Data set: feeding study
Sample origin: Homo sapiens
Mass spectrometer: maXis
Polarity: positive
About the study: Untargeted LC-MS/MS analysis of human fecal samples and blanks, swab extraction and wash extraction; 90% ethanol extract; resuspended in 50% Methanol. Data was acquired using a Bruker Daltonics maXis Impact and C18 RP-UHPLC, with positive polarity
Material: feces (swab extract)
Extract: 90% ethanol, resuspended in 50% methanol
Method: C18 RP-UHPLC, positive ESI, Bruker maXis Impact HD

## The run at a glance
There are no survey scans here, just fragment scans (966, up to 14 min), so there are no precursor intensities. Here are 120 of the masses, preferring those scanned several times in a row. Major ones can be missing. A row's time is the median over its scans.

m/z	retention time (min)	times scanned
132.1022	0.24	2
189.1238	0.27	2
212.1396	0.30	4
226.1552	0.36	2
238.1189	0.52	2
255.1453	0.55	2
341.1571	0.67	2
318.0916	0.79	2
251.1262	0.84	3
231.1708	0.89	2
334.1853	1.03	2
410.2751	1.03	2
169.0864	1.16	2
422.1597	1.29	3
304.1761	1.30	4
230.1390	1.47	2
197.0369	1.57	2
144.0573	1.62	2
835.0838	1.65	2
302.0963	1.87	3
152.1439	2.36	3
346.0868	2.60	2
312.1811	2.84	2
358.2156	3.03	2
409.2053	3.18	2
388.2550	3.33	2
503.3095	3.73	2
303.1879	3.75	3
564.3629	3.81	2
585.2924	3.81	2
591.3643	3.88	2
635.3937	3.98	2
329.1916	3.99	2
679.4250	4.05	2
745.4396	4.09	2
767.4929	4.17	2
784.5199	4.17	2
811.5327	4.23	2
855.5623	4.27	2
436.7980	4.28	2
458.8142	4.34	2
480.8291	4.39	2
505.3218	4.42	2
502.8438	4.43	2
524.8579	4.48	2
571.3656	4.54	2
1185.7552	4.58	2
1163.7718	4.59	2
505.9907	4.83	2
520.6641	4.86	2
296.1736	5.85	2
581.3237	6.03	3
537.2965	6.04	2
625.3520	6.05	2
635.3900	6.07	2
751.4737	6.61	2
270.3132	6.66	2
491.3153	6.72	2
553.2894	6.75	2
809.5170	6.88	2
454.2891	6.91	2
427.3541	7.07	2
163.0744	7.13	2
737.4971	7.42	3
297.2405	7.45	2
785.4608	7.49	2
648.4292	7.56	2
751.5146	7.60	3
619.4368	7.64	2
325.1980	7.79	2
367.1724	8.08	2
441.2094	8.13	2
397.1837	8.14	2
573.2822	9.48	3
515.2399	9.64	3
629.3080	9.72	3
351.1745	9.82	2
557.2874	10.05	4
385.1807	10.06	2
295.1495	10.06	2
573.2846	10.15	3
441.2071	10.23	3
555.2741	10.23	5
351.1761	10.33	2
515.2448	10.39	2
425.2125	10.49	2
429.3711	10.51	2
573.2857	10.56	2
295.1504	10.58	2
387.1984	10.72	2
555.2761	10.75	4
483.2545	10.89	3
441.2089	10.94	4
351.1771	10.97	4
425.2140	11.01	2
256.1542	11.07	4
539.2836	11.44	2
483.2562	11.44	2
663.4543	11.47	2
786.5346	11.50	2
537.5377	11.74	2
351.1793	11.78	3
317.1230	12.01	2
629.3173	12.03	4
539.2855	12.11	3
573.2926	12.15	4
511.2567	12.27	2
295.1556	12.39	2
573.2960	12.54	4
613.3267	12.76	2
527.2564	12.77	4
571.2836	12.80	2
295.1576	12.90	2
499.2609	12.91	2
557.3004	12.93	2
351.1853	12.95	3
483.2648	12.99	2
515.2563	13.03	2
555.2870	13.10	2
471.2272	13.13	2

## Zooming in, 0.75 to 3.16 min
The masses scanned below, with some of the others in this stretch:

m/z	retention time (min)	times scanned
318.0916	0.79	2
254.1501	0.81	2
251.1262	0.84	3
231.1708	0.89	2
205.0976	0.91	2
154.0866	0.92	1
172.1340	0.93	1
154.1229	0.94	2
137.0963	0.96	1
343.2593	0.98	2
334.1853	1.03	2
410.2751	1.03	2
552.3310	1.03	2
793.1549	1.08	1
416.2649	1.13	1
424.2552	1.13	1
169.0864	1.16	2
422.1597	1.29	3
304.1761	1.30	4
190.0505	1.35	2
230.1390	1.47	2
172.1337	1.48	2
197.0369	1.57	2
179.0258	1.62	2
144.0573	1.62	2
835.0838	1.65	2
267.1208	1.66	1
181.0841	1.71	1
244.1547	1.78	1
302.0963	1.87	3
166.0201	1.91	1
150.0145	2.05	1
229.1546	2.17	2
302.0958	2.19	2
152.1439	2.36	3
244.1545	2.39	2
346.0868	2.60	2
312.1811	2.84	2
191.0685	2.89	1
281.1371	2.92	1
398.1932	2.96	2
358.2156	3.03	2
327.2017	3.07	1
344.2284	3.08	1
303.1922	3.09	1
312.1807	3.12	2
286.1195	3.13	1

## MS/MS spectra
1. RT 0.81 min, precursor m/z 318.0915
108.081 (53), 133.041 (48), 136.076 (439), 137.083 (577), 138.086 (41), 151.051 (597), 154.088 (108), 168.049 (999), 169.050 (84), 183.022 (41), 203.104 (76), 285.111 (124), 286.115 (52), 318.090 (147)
Ranked ion formulas (unconfirmed): C15H16N3O3S+ 0.78. Top candidate: [M+H]+ of C15H15N3O3S.

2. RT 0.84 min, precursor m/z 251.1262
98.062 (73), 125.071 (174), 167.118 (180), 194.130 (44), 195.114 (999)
Unknown.

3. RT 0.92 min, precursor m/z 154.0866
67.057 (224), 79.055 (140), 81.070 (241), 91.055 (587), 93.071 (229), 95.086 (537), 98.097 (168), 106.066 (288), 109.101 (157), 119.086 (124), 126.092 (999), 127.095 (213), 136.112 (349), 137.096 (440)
Ion formula C8H12NO2+; adduct and structure open.

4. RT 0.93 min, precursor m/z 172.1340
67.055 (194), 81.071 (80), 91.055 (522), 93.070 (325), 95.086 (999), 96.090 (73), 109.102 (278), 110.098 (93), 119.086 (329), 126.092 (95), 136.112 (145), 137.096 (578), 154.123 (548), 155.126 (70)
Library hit: gabapentin; C9H17NO2; [M+H]+; NCC1(CC(=O)O)CCCCC1. Compound class: Carboxylic acids and derivatives.

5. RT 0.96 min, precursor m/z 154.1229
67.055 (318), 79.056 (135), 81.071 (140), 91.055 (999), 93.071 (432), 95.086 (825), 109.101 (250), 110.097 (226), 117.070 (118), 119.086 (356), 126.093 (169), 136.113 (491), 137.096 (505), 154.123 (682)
Comes out with scan 4, and together they fit one molecule, C9H17NO2, as [M+H]+ there and [M+H-H2O]+ here. That would make the ion C9H16NO+.

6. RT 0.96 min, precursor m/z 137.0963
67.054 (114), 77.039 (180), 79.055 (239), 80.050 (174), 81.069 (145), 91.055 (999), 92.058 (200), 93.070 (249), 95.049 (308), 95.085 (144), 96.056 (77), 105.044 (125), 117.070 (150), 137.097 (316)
Best ion formula, uncertain: C9H13O+. Possibly formed in the source.

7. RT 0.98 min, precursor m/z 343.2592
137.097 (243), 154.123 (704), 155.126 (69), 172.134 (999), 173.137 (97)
Elutes with scan 4, and the two masses fit one molecule, C9H17NO2, as [M+H]+ there and [2M+H]+ here. That would make the ion C18H35N2O4+.

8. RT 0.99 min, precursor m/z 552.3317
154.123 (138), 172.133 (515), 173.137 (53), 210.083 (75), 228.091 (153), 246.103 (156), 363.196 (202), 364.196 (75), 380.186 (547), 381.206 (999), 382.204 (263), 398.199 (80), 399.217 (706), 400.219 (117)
Ranked ion formulas (unconfirmed): C26H51NO9P+ 0.25.

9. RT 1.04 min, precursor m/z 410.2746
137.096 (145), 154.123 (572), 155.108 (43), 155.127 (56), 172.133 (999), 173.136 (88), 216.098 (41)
Ranked ion formulas (unconfirmed): C23H40NO3S+ 0.53. Top candidate: [M+H]+ of C23H39NO3S.

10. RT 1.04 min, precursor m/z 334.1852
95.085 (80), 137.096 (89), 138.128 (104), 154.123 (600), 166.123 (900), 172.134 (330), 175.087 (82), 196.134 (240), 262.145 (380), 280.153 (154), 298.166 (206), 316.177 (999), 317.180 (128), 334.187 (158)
Mass differences fit H2O to 316.177, 2 H2O to 298.166, C6H10O5 to 172.134, C6H12O6 to 154.123. Ion C15H28NO7+, likely [M+H]+ of C15H27NO7; structure open.

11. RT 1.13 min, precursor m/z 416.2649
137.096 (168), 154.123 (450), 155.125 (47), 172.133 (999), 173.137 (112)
Best ion formula, uncertain: C21H38NO7+.

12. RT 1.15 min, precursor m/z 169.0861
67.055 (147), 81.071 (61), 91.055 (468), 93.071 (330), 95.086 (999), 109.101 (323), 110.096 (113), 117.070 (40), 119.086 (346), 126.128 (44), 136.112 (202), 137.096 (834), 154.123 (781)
Mass differences fit C2H2O3 to 95.086. Ion formula C9H13O3+; adduct and structure open.

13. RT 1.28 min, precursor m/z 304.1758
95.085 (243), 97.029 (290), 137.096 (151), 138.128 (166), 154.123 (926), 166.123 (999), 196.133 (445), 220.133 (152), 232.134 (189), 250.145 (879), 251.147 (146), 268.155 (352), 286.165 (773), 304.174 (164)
Ion C14H26NO6+, likely [M+H]+ of C14H25NO6; structure open.
Ranked candidates for C14H25NO6 [M+H]+: 0.14 O=C(O)CC1(CNCC2(O)OCC(O)C2O)CCCCC1 (in silico) | 0.03 CC(C)CC1CC(=O)N(CC2(O)OCC(O)C(O)C2O)C1 | 0.83 not listed

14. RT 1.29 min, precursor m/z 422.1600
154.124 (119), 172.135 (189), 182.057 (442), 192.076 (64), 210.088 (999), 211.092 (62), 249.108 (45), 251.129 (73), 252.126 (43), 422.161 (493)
Ion C19H25ClN5O4+, likely [M+H]+ of C19H24ClN5O4; structure open.
Ranked candidates for C19H24ClN5O4 [M+H]+: 0.50 O=c1n(CCCN2CCN(c3ccc(O)c(Cl)c3)CC2)nc2n1C=CC(O)C2O | 0.50 not listed

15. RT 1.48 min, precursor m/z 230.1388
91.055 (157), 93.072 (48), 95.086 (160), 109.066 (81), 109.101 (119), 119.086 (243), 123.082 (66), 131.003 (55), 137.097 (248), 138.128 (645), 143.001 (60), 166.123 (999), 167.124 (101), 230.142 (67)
Ion C11H20NO4+, likely [M+H]+ of C11H19NO4; structure open. Class: Carboxylic acids and derivatives.
Ranked candidates for C11H19NO4 [M+H]+: 0.17 O=C(O)CNCC1(CC(=O)O)CCCCC1 (in silico) | 0.83 not listed

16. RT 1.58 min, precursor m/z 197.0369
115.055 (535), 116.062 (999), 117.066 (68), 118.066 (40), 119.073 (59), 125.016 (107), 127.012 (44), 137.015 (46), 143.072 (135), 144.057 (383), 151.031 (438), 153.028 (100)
Ion C10H10ClO2+, likely [M+H]+ of C10H9ClO2; structure open.

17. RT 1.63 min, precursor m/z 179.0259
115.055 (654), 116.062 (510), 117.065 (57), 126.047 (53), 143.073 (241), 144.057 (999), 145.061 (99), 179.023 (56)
Elutes with scan 16, and the two masses fit one molecule, C10H9ClO2, as [M+H]+ there and [M+H-H2O]+ here. That would make the ion C10H8ClO+.
Ranked candidates for C10H7ClO [M+H]+: 0.07 4-chloronaphthalen-1-ol, Oc1ccc(Cl)c2ccccc12 | 0.04 2-Chloro-6-naphthol, Oc1ccc2cc(Cl)ccc2c1 | 0.89 not listed

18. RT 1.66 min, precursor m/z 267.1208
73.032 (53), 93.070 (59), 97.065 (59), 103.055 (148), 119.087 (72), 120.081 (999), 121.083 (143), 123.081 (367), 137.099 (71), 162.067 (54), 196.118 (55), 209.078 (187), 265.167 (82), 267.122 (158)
Not annotated.

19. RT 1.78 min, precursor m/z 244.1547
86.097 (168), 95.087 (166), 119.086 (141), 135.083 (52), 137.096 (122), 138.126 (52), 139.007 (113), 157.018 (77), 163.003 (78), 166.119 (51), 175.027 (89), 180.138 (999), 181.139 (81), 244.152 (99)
Ion formula C12H22NO4+; adduct and structure open. Class: Carboxylic acids and derivatives.

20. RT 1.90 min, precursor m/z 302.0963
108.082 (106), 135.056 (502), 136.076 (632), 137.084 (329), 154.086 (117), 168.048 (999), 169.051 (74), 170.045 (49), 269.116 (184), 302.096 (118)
Tentatively Cc1c[nH]c(CSc2nc3ccc(O)cc3[nH]2)c(C)c1=O (C15H15N3O2S, [M+H]+). Class: Benzimidazoles.
Ranked candidates for C15H15N3O2S [M+H]+: 0.57 Cc1c[nH]c(CSc2nc3ccc(O)cc3[nH]2)c(C)c1=O | 0.04 COc1ccnc(CSc2nc3c(O)cccc3[nH]2)c1C (in silico) | 0.39 not listed

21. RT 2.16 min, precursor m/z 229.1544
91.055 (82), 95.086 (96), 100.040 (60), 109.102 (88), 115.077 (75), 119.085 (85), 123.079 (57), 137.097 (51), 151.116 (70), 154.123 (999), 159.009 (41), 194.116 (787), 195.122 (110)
Ion C11H21N2O3+, likely [M+H]+ of C11H20N2O3; structure open. Class: Carboxylic acids and derivatives.
Ranked candidates for C11H20N2O3 [M+H]+: 0.27 2-[1-[[(2-aminoacetyl)amino]methyl]cyclohexyl]acetic acid, NCC(=O)NCC1(CC(=O)O)CCCCC1 | 0.73 not listed

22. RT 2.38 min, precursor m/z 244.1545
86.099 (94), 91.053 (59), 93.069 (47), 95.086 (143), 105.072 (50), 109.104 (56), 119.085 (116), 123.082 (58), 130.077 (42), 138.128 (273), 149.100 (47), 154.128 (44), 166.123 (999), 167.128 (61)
Ion formula C12H22NO4+; adduct and structure open. Class: Carboxylic acids and derivatives.

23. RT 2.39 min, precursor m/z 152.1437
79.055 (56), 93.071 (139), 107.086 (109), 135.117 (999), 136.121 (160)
Ion formula C10H18N+; adduct and structure open. Class: Organonitrogen compounds.

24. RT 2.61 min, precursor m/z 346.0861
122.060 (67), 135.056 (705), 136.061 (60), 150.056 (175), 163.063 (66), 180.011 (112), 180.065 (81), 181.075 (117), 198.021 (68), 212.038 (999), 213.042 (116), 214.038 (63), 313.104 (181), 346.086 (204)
Ion C16H16N3O4S+, likely [M+H]+ of C16H15N3O4S; structure open. Class: Benzimidazoles.
Ranked candidates for C16H15N3O4S [M+H]+: 0.19 COc1c(C(=O)O)cnc(CSc2nc3ccc(O)cc3[nH]2)c1C (in silico) | 0.81 not listed

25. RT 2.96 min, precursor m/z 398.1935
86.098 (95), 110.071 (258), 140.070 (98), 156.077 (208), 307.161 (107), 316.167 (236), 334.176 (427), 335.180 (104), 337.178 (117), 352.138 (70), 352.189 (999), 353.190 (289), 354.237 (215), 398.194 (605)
Mass differences fit CH2O2 to 352.189, CH2O2 + H2O to 334.176. Low-mass fragments fit 86.098 C5H12N+. Ranked ion formulas (unconfirmed): C18H28N3O7+ 0.47; C19H32N3O2S2+ 0.13; C22H28N3O2S+ 0.12.

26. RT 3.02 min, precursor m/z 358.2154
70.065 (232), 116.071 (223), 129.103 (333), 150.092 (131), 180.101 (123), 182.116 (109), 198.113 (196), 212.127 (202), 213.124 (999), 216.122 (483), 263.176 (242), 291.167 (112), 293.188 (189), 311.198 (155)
Low-mass fragments fit 116.071 C5H10NO2+, 70.065 C4H8N+. Commonly read as 70.065 (proline immonium), though other structures fit.

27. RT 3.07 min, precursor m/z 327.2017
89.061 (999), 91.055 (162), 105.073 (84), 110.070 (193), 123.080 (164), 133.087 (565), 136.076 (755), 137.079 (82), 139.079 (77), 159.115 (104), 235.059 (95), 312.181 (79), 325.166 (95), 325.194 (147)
Best structure, with high confidence: heptaethylene glycol, OCCOCCOCCOCCOCCOCCOCCO (C14H30O8, [M+H]+). Class: Organooxygen compounds. This scan alone may not settle the call.
Ranked candidates for C14H30O8 [M+H]+: 0.92 heptaethylene glycol, OCCOCCOCCOCCOCCOCCOCCO | 0.08 not listed

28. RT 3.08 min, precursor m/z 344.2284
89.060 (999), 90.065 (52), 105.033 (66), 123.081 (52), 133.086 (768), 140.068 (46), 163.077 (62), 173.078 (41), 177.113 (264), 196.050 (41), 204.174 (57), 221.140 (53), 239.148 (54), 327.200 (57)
Comes out with scan 27, and together they fit one molecule, C14H30O8, as [M+H]+ there and [M+NH4]+ here. Best structure, with high confidence: heptaethylene glycol, OCCOCCOCCOCCOCCOCCOCCO (C14H30O8, [M+NH4]+). Class: Organooxygen compounds.
Ranked candidates for C14H30O8 [M+NH4]+: 0.92 heptaethylene glycol, OCCOCCOCCOCCOCCOCCOCCO | 0.08 not listed

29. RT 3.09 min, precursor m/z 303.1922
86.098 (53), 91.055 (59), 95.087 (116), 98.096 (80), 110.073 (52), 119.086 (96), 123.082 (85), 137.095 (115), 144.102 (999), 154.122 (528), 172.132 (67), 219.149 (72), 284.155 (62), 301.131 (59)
Ion C14H27N2O5+, likely [M+H]+ of C14H26N2O5; structure open. This scan alone may not settle the call.

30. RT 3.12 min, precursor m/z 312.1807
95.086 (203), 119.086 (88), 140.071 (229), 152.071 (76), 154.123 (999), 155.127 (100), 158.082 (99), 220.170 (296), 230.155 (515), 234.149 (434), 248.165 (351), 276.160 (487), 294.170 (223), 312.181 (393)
Ion formula C16H26NO5+; adduct and structure open.

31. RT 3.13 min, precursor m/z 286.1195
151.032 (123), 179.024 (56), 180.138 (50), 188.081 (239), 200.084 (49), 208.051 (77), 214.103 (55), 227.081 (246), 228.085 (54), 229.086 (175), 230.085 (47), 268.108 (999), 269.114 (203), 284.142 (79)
Ion C15H16N3O3+; neutral C15H15N3O3, RDBE 10; structure open.

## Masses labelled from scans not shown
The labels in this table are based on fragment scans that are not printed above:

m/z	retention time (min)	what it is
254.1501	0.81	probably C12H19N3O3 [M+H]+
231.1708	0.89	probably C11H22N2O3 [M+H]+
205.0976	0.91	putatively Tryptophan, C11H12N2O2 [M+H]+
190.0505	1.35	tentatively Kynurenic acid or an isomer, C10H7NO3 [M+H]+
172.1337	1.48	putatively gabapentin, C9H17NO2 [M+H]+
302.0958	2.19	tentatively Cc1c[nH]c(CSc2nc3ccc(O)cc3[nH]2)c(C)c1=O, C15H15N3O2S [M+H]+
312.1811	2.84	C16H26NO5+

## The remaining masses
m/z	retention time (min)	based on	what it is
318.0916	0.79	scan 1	unknown
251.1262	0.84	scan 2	unknown
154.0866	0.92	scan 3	C8H12NO2+
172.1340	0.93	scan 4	putatively gabapentin, C9H17NO2 [M+H]+
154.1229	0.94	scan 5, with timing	probably [M+H-H2O]+ of the molecule that gives 172.1340 (putatively gabapentin)
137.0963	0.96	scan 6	tentatively C9H13O+
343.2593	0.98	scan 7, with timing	probably [2M+H]+ of the molecule that gives 172.1340 (putatively gabapentin)
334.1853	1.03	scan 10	probably C15H27NO7 [M+H]+
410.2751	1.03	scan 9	unknown
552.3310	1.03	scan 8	unknown
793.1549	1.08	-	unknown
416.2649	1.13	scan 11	tentatively C21H38NO7+
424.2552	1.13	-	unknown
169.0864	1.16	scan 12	probably C9H13O3+
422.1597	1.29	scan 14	probably C19H24ClN5O4 [M+H]+
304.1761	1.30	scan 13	probably C14H25NO6 [M+H]+
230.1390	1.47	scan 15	probably C11H19NO4 [M+H]+
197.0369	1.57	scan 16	probably C10H9ClO2 [M+H]+
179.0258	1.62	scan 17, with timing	probably [M+H-H2O]+ of the molecule that gives 197.0369 (C10H9ClO2)
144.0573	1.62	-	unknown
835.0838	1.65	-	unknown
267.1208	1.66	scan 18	unknown
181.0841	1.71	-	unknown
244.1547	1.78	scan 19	C12H22NO4+
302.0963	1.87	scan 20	tentatively Cc1c[nH]c(CSc2nc3ccc(O)cc3[nH]2)c(C)c1=O, C15H15N3O2S [M+H]+
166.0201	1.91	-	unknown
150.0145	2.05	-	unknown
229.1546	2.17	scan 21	probably C11H20N2O3 [M+H]+
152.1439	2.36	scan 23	C10H18N+
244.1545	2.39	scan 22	C12H22NO4+
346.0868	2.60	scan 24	probably C16H15N3O4S [M+H]+
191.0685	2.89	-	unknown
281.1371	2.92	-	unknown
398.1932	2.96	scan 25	unknown
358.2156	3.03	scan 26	unknown
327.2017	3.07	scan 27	likely heptaethylene glycol, C14H30O8 [M+H]+, usually a lab contaminant
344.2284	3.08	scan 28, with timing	probably [M+NH4]+ of the molecule that gives 327.2017 (likely heptaethylene glycol), usually a lab contaminant
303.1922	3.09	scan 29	probably C14H26N2O5 [M+H]+
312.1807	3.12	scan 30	C16H26NO5+
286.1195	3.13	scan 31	C15H16N3O3+

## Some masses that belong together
- At 0.93 min, 3 masses probably come from one molecule, putatively gabapentin (C9H17NO2): 172.1340 [M+H]+, 154.1229 [M+H-H2O]+ and 343.2593 [2M+H]+.
- At 1.57 min, 2 masses probably come from one molecule, C10H9ClO2: 197.0369 [M+H]+ and 179.0258 [M+H-H2O]+.
- At 3.07 min, 2 masses probably come from one molecule, likely heptaethylene glycol (C14H30O8), usually a lab contaminant: 327.2017 [M+H]+ and 344.2284 [M+NH4]+.